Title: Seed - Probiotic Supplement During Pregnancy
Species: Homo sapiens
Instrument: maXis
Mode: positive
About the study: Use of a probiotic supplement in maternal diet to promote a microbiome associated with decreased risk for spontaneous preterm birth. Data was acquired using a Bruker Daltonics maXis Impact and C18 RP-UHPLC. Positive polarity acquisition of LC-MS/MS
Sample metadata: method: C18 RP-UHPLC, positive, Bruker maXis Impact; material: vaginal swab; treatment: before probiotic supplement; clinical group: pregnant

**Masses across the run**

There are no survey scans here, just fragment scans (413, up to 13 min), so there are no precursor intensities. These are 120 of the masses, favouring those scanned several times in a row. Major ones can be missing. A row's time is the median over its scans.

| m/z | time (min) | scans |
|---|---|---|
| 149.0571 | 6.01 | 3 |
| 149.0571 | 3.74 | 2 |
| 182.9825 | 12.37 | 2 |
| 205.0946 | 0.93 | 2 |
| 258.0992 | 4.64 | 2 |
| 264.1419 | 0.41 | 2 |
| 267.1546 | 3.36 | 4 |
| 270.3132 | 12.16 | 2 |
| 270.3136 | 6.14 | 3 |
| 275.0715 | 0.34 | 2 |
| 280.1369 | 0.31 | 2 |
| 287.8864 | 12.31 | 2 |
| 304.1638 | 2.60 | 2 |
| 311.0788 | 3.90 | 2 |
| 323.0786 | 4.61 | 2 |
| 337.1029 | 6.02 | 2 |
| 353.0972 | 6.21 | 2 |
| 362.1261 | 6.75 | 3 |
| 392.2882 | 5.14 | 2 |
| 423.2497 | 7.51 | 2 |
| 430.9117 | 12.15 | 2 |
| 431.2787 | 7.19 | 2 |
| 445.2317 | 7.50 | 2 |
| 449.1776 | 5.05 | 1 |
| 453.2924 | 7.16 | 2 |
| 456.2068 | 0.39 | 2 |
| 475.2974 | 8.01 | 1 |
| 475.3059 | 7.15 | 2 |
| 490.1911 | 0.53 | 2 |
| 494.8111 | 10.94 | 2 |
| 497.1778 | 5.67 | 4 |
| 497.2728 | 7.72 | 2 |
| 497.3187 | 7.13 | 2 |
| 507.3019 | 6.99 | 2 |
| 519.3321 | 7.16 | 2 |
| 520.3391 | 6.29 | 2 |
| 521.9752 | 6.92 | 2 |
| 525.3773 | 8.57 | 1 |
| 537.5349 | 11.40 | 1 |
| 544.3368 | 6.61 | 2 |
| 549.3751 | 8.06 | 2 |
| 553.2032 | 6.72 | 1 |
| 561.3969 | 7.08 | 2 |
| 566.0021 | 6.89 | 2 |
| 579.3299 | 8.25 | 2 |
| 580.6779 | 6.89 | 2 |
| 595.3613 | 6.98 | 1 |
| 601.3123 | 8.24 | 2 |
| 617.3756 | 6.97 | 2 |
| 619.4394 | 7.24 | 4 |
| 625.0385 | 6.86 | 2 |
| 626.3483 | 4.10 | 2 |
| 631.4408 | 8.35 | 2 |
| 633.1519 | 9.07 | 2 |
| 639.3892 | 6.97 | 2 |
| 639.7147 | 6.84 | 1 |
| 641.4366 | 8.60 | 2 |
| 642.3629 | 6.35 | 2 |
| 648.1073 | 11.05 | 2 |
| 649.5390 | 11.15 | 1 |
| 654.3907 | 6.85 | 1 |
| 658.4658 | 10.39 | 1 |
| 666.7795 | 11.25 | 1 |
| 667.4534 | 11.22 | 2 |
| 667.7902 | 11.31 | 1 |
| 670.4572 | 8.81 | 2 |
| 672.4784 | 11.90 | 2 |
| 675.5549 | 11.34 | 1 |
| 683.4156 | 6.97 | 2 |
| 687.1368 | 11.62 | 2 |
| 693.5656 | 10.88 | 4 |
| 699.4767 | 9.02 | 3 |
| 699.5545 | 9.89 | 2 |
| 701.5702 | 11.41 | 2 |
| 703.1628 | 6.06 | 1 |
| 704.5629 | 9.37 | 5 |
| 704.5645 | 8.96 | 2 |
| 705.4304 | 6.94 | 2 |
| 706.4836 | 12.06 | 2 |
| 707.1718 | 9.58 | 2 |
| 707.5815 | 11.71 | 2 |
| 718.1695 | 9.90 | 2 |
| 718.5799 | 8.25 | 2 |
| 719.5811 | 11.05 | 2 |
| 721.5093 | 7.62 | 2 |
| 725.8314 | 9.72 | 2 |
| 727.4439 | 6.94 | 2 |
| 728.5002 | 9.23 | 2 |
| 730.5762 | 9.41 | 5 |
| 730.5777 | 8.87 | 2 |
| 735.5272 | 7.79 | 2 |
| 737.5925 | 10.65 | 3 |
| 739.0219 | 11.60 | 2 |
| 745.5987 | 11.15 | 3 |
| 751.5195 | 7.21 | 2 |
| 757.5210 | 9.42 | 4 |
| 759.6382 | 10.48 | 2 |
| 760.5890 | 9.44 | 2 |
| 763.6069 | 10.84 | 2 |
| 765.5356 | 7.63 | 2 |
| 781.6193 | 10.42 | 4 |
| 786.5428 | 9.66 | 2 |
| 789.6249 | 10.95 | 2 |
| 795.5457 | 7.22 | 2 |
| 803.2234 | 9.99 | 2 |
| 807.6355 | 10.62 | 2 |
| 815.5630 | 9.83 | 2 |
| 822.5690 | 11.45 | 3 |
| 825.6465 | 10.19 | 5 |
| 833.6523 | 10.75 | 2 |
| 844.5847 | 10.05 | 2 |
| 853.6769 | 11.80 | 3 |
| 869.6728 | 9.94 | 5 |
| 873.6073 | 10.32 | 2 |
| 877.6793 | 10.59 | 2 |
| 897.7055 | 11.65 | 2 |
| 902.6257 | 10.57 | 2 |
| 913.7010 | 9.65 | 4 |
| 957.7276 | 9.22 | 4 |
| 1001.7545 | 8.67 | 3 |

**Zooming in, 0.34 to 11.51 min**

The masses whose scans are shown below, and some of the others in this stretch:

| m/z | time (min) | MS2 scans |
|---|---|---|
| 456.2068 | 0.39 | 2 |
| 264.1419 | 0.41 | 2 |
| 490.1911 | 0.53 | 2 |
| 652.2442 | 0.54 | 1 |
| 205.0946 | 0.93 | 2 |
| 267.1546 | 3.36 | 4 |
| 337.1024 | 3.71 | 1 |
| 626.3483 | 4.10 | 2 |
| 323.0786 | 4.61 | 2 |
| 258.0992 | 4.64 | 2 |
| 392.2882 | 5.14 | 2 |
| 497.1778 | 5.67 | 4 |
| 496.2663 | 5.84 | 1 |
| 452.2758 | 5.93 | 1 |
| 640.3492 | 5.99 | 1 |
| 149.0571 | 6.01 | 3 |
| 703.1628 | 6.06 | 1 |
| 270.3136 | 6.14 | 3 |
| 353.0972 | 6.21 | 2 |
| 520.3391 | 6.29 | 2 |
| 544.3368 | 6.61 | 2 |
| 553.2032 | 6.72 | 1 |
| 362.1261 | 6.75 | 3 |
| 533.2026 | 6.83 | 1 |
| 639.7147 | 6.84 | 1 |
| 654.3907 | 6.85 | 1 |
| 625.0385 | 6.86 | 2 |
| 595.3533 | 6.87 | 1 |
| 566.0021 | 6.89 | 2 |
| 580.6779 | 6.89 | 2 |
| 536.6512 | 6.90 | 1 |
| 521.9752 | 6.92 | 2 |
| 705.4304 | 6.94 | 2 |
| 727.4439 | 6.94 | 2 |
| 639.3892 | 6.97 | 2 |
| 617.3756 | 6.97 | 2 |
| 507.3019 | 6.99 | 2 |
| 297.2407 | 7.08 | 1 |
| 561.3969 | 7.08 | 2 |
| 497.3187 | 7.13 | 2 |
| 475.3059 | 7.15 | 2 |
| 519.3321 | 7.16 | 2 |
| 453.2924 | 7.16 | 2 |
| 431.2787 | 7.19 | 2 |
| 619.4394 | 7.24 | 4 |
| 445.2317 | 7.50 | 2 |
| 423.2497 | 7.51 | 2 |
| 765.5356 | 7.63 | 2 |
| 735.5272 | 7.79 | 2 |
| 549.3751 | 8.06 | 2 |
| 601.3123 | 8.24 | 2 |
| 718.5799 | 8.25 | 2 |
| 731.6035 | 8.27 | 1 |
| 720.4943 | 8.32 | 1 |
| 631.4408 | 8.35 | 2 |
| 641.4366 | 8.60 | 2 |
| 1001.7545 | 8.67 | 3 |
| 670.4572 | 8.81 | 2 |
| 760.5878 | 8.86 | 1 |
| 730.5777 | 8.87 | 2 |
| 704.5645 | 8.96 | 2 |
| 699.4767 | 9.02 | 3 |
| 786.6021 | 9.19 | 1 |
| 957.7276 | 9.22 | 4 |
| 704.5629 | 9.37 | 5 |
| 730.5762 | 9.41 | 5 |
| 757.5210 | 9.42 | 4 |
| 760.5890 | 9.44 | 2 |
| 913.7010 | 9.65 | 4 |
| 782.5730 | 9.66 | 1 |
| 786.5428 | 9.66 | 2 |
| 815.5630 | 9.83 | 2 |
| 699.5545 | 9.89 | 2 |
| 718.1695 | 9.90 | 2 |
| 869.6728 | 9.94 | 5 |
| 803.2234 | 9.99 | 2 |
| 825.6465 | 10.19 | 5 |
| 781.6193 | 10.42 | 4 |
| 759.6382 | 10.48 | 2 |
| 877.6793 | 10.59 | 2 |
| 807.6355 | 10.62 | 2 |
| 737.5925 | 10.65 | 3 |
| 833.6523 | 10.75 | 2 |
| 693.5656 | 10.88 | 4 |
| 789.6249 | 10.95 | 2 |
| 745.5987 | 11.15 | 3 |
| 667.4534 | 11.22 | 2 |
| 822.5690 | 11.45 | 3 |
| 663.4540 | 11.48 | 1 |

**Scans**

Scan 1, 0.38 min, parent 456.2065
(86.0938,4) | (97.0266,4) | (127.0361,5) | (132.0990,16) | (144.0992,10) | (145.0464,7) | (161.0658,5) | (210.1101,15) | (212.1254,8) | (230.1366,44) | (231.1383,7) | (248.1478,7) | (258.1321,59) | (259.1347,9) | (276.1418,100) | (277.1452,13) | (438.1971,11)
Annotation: Assigned ions: 276.1418 C12H22NO6+, 258.1321 C12H20NO5+, 230.1366 C11H20NO4+. C18H34NO12+; most likely C18H33NO12 as [M+H]+. No structure assigned. (p = 0.98).
Chance of each structure for C18H33NO12 [M+H]+: CC(C)CC(NCC1(O)OCC(O)C(OC2OC(CO)C(O)C(O)C2O)C1O)C(=O)O 0.23; CC(C)CC(NCC1(O)OC(CO)C(OC2OC(CO)C(O)C(O)C2O)C1O)C(=O)O 0.13; not listed 0.64

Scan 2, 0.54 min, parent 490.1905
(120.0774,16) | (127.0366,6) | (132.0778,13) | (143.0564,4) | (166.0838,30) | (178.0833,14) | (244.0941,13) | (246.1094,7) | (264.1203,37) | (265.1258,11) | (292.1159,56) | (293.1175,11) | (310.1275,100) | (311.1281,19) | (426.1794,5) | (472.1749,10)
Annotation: Assigned ions: 426.1794 C20H28NO9+, 310.1275 C15H20NO6+. C21H32NO12+; most likely C21H31NO12 as [M+H]+. No structure assigned. (p = 0.99). Class: Carboxylic acids and derivatives.
Chance of each structure for C21H31NO12 [M+H]+: O=C(O)C(Cc1ccccc1)NCC1(O)OCC(O)C(OC2OC(CO)C(O)C(O)C2O)C1O 0.24; O=C(O)C(Cc1ccccc1)NCC1(O)OC(CO)C(OC2OC(CO)C(O)C(O)C2O)C1O (in silico) 0.06; not listed 0.70

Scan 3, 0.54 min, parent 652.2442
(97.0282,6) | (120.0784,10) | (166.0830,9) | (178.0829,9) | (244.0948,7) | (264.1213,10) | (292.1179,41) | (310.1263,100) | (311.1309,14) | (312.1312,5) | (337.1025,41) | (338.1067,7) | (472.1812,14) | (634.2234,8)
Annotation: Fragments: 472.1812 C21H30NO11+, 292.1179 C15H18NO5+, 97.0282 C5H5O2+. C27H42NO17+; most likely C27H41NO17 as [M+H]+. No structure assigned. (p = 0.95)

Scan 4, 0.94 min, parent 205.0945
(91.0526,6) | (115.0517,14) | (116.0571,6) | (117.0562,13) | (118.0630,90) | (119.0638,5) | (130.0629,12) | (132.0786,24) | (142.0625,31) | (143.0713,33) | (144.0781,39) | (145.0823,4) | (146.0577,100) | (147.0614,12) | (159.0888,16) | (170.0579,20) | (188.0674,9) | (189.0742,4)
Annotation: Precursor loses H2O + NH3 to 170.0579, CH2O2 to 159.0888, C2H5NO2 to 130.0629.

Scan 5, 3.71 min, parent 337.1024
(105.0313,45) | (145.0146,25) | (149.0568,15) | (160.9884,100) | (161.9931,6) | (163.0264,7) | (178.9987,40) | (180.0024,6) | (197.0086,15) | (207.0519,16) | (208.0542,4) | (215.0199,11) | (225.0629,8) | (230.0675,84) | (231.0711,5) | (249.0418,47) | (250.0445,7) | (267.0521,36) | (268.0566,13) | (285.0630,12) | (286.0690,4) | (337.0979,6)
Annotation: Not annotated.

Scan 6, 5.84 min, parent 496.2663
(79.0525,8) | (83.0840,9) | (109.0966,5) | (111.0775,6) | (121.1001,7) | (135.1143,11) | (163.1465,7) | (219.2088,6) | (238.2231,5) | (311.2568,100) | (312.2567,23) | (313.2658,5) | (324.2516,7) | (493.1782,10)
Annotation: Fragment formulas: 324.2516 C19H34NO3+, 312.2567 C18H34NO3+, 311.2568 C19H35O3+, 121.1001 C9H13+, 83.0840 C6H11+, 79.0525 C6H7+. Tentatively the lipid LPS 16:1 (C22H42NO9P, [M+H]+). (p = 0.51)

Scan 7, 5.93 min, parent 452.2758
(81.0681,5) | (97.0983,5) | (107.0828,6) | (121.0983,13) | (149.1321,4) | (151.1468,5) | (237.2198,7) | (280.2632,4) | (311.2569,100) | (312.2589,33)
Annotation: Assigned ions: 311.2569 C19H35O3+, 237.2198 C16H29O+. Fragments are those of a lysophosphatidylethanolamine. Mass fits LPE 16:1, C21H42NO7P, as [M+H]+.

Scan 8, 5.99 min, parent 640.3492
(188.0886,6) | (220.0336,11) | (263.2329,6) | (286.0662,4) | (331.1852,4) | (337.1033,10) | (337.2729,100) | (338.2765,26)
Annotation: The ion is C29H55NO12P+. (p = 1.00) Class: Glycerophospholipids.

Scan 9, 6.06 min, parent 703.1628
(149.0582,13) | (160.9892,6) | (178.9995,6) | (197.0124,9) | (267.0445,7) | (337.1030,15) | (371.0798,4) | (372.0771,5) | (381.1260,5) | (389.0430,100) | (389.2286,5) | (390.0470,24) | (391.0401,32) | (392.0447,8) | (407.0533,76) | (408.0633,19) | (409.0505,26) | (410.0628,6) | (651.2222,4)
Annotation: Fragment formulas: 408.0633 C10H18NO16+, 160.9892 C5H2FO5+, 149.0582 C9H9O2+. The ion is best explained as C28H32FN2O18+.

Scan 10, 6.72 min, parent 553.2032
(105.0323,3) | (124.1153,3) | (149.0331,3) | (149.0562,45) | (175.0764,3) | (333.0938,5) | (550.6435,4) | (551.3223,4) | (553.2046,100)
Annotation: C28H34NaO10+; most likely C28H34O10 as [M+Na]+. No structure assigned. This scan alone may not settle the call. (p = 0.70).
Chance of each structure for C28H34O10 [M+Na]+: bis[2-(2-benzoyloxyethoxy)ethyl] hexanedioate, O=C(CCCCC(=O)OCCOCCOC(=O)c1ccccc1)OCCOCCOC(=O)c1ccccc1 0.26; not listed 0.74

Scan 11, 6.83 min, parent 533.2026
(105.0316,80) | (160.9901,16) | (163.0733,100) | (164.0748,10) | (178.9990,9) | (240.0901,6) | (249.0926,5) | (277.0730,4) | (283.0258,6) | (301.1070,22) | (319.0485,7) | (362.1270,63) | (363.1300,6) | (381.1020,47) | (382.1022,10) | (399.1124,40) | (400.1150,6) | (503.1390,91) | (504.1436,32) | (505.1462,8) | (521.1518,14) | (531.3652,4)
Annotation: Ion formula probably C26H26FN8O4+. The call may need more than this one scan. (p = 0.75).
Chance of each structure for C26H25FN8O4 [M+H]+: C#CCN(Cc1cc2c(=O)[nH]c(C)nc2cc1C)c1ccc(C(=O)NC(CCc2nn[nH]n2)C(=O)O)c(F)c1 0.50; not listed 0.50

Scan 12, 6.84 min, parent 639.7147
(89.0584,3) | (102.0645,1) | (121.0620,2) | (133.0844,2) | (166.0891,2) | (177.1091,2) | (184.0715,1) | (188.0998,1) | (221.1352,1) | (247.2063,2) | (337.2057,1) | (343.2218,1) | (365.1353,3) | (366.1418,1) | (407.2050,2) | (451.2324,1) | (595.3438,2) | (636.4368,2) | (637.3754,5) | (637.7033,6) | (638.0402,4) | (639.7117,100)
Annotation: Small ions: 102.0645 C3H8N3O+, 89.0584 C4H9O2+. Often a marker: 89.0584 (polyethylene glycol unit); isomers are possible.

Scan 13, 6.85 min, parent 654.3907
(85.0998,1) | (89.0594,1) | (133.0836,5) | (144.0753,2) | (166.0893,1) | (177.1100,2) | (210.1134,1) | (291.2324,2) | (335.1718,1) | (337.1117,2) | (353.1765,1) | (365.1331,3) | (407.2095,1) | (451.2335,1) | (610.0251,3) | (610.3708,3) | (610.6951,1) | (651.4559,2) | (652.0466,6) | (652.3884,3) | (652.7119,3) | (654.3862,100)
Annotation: Small ions: 144.0753 C5H10N3O2+, 89.0594 C4H9O2+, 85.0998 C6H13+. Often a marker: 89.0594 (polyethylene glycol unit); isomers are possible.

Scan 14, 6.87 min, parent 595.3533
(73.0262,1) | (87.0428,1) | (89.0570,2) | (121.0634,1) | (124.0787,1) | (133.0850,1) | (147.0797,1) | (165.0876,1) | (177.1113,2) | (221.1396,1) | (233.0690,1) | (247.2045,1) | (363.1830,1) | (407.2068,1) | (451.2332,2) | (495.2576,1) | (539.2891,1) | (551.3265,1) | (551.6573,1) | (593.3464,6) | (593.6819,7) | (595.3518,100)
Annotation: Precursor loses C4H8 to 539.2891. Small ions: 87.0428 C4H7O2+.

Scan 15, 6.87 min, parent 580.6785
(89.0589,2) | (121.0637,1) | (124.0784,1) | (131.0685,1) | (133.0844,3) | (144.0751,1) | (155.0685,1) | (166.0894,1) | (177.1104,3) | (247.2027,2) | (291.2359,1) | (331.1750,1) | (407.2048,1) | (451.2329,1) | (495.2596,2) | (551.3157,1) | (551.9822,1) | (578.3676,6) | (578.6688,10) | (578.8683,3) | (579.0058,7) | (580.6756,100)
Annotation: Small ions: 144.0751 C5H10N3O2+, 89.0589 C4H9O2+. Often a marker: 89.0589 (polyethylene glycol unit); isomers are possible.

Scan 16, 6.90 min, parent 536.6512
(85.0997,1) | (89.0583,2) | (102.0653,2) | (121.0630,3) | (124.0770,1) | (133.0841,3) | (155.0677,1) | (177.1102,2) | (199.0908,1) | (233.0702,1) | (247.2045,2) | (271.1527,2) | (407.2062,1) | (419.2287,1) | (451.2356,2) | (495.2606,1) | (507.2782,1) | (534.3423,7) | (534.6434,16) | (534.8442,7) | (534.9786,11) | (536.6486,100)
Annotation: Small ions: 89.0583 C4H9O2+, 85.0997 C6H13+. Often a marker: 89.0583 (polyethylene glycol unit); isomers are possible.

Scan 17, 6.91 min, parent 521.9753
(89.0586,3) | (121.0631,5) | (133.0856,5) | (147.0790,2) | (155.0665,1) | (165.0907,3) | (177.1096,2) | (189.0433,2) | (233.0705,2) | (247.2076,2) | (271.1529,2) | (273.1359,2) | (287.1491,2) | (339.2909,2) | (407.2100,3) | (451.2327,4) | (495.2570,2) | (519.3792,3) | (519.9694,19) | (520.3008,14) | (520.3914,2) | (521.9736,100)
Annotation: Small ions: 89.0586 C4H9O2+.

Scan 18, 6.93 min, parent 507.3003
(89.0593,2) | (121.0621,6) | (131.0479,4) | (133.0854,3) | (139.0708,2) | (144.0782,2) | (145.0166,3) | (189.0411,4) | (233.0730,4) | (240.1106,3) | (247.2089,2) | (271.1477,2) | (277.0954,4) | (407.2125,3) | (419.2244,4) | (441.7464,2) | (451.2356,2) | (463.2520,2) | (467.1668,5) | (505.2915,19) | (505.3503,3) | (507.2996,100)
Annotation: Precursor loses C4H8 to 451.2356. Small ions: 89.0593 C4H9O2+.

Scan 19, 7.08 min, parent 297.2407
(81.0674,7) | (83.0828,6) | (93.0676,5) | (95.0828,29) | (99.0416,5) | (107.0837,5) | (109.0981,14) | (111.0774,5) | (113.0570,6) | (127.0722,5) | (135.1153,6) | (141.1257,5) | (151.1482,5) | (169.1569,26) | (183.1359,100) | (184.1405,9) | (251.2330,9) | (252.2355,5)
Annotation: Ion formula probably C18H33O3+. This scan alone may not settle the call. Some main peaks are unassigned, so the spectrum may be mixed.

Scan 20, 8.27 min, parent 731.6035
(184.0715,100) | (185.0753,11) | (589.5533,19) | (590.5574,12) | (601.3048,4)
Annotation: Fragments are those of a sphingomyelin. Mass fits SM 36:1;O2, C41H83N2O6P, as [M+H]+. Sum composition; the individual chains are not resolved.

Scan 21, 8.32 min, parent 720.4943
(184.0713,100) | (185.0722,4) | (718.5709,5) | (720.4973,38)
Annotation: The ion is best explained as C41H71NO7P+.

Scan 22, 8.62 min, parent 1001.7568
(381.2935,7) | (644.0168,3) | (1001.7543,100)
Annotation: Ion formula probably C56H105O14+. Another ion of the same compound would help confirm this.

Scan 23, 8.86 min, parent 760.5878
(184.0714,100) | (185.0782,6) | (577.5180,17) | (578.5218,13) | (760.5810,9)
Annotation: PC 34:1, C42H82NO8P, [M+H]+; phosphatidylcholine by its class-specific fragments.

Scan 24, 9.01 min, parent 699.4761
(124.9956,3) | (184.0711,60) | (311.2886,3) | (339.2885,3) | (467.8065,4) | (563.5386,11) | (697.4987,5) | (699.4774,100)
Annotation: Ion formula probably C38H69NO8P+. The selected precursor is its M+1 isotope peak. (p = 0.56)

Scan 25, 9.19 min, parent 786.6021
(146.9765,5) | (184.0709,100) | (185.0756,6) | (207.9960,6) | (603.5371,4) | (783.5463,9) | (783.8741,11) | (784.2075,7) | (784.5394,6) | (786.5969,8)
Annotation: PC 36:2, C44H84NO8P, [M+H]+; phosphatidylcholine by its class-specific fragments.

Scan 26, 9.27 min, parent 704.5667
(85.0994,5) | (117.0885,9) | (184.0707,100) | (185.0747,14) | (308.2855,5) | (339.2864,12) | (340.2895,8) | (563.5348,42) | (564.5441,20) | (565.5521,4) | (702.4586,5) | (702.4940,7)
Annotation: Ion formula probably C39H79NO7P+.

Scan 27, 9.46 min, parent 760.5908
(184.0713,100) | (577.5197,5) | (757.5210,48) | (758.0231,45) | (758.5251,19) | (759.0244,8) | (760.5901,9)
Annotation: PC 34:1, C42H82NO8P, [M+H]+; phosphatidylcholine by its class-specific fragments.

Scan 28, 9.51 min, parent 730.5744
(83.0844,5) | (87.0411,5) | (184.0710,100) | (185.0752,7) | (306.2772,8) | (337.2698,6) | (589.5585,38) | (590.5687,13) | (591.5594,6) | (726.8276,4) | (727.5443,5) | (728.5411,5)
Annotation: Precursor loses C2H8NO4P to 589.5585. The ion is C41H81NO7P+.

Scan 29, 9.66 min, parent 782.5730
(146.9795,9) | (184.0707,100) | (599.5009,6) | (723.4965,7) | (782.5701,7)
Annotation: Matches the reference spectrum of PC 34:1: C42H82NO8P, ion [M+Na]+. (phosphatidylcholine)

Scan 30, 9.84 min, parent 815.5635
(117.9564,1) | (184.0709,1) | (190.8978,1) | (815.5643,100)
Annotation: Ion formula probably C44H81NO10P+. The selected precursor is its M+1 isotope peak.

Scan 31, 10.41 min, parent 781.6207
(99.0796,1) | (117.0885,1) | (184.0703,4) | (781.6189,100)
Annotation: Ion formula probably C45H86N2O6P+.

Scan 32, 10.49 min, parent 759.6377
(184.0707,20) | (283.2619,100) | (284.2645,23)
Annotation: Candidate ion formulas, none certain: C43H88N2O6P+ 0.22.

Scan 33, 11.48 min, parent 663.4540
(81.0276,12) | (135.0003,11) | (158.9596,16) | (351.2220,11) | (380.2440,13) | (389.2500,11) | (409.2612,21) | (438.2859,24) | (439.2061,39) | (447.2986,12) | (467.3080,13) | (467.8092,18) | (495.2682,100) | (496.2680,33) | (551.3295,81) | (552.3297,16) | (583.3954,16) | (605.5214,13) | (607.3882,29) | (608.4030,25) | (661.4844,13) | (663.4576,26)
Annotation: Fragments: 551.3295 C34H48O4P+, 495.2682 C30H40O4P+, 439.2061 C26H32O4P+. C42H64O4P+; most likely C42H63O4P as [M+H]+. No structure assigned. (p = 0.90).
Chance of each structure for C42H63O4P [M+H]+: Tris(2,4-di-tert-butylphenyl)phosphate, CC(C)(C)c1ccc(OP(=O)(Oc2ccc(C(C)(C)C)cc2C(C)(C)C)Oc2ccc(C(C)(C)C)cc2C(C)(C)C)c(C(C)(C)C)c1 0.47; tris(2,6-ditert-butylphenyl) phosphate, CC(C)(C)c1cccc(C(C)(C)C)c1OP(=O)(Oc1c(C(C)(C)C)cccc1C(C)(C)C)Oc1c(C(C)(C)C)cccc1C(C)(C)C 0.08; tris(2,5-ditert-butylphenyl) phosphate, CC(C)(C)c1ccc(C(C)(C)C)c(OP(=O)(Oc2cc(C(C)(C)C)ccc2C(C)(C)C)Oc2cc(C(C)(C)C)ccc2C(C)(C)C)c1 0.04; tris(2,3-ditert-butylphenyl) phosphate, CC(C)(C)c1cccc(OP(=O)(Oc2cccc(C(C)(C)C)c2C(C)(C)C)Oc2cccc(C(C)(C)C)c2C(C)(C)C)c1C(C)(C)C 0.04; not listed 0.37

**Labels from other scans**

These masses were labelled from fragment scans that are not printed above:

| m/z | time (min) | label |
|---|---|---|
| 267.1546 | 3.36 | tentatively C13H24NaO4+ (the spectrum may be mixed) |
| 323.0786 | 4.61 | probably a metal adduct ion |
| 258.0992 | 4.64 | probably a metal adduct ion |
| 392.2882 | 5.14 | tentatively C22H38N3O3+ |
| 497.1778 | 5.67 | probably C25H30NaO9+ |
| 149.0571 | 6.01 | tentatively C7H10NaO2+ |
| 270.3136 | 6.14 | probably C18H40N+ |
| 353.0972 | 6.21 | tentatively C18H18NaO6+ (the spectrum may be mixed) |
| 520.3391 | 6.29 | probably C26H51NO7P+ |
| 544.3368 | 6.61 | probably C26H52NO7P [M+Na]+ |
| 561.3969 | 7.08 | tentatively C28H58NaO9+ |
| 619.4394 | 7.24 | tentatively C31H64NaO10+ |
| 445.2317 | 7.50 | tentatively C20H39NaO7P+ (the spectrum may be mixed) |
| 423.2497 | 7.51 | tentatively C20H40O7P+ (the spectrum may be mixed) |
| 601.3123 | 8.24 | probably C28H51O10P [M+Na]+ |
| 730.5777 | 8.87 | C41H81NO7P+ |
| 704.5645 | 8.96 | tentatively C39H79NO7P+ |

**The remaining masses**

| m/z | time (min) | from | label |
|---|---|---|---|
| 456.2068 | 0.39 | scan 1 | probably C18H33NO12 [M+H]+ |
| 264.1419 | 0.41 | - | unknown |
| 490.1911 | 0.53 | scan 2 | probably C21H31NO12 [M+H]+ |
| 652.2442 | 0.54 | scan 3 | probably C27H41NO17 [M+H]+ |
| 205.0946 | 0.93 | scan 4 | unknown |
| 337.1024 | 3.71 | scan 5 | unknown |
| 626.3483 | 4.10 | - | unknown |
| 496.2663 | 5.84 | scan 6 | tentatively LPS 16:1, C22H42NO9P [M+H]+ |
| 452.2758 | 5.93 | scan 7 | LPE 16:1, C21H42NO7P [M+H]+ |
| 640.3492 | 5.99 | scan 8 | C29H55NO12P+ |
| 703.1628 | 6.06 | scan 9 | C28H32FN2O18+ |
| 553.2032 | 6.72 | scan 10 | probably C28H34O10 [M+Na]+ |
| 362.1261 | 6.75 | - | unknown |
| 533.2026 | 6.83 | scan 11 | tentatively C26H26FN8O4+ |
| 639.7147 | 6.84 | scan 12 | unknown |
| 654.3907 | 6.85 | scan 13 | unknown |
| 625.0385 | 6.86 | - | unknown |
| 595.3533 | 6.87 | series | likely an ethoxylated polymer, one of a series with steps of C2H4O |
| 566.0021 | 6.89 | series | likely an ethoxylated polymer, one of a series with steps of C2H4O |
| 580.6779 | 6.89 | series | likely an ethoxylated polymer, one of a series with steps of C2H4O |
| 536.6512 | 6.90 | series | likely an ethoxylated polymer, one of a series with steps of C2H4O |
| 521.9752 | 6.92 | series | likely an ethoxylated polymer, one of a series with steps of C2H4O |
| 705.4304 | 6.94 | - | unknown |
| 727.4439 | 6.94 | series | likely an ethoxylated polymer, one of a series with steps of C2H4O |
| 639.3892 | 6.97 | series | likely an ethoxylated polymer, one of a series with steps of C2H4O |
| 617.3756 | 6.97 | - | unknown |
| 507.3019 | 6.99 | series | likely an ethoxylated polymer, one of a series with steps of C2H4O |
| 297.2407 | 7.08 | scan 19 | tentatively C18H33O3+ (the spectrum may be mixed) |
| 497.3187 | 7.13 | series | likely an ethoxylated polymer, one of a series with steps of C2H4O |
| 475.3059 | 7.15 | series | likely an ethoxylated polymer, one of a series with steps of C2H4O |
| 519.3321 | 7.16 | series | likely an ethoxylated polymer, one of a series with steps of C2H4O |
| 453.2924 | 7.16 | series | likely an ethoxylated polymer, one of a series with steps of C2H4O |
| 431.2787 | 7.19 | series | likely an ethoxylated polymer, one of a series with steps of C2H4O |
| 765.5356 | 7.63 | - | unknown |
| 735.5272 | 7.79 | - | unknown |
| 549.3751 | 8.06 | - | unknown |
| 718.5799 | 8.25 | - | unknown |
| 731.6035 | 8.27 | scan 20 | SM 36:1;O2, C41H83N2O6P [M+H]+ |
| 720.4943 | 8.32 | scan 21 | C41H71NO7P+ |
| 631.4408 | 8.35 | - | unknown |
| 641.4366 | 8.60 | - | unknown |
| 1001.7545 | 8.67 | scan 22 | tentatively C56H105O14+ |
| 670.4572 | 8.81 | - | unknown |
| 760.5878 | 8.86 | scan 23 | PC 34:1, C42H82NO8P [M+H]+ |
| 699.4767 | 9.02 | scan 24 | perhaps an isotope peak of C38H69NO8P+ |
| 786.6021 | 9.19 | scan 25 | PC 36:2, C44H84NO8P [M+H]+ |
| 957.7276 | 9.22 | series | likely an ethoxylated polymer, one of a series with steps of C2H4O |
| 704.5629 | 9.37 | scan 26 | tentatively C39H79NO7P+ |
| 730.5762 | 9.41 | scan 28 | probably C41H81NO7P+ |
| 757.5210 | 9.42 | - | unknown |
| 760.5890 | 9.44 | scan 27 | PC 34:1, C42H82NO8P [M+H]+ |
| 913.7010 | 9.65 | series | likely an ethoxylated polymer, one of a series with steps of C2H4O |
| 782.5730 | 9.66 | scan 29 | putatively PC 34:1, C42H82NO8P [M+Na]+ |
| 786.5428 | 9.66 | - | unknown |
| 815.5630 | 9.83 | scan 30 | perhaps an isotope peak of C44H81NO10P+ |
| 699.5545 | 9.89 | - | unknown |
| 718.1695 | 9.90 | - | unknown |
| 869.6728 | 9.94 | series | likely an ethoxylated polymer, one of a series with steps of C2H4O |
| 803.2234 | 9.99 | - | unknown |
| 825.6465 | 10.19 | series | likely an ethoxylated polymer, one of a series with steps of C2H4O |
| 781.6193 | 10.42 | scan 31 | tentatively C45H86N2O6P+ |
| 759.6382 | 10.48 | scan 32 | unknown |
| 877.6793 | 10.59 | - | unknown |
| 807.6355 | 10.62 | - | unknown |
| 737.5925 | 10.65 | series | likely an ethoxylated polymer, one of a series with steps of C2H4O |
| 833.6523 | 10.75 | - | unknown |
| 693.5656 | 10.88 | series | likely an ethoxylated polymer, one of a series with steps of C2H4O |
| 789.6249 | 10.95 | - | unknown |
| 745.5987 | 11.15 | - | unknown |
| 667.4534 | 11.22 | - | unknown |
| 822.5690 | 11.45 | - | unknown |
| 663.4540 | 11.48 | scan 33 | probably C42H63O4P [M+H]+ |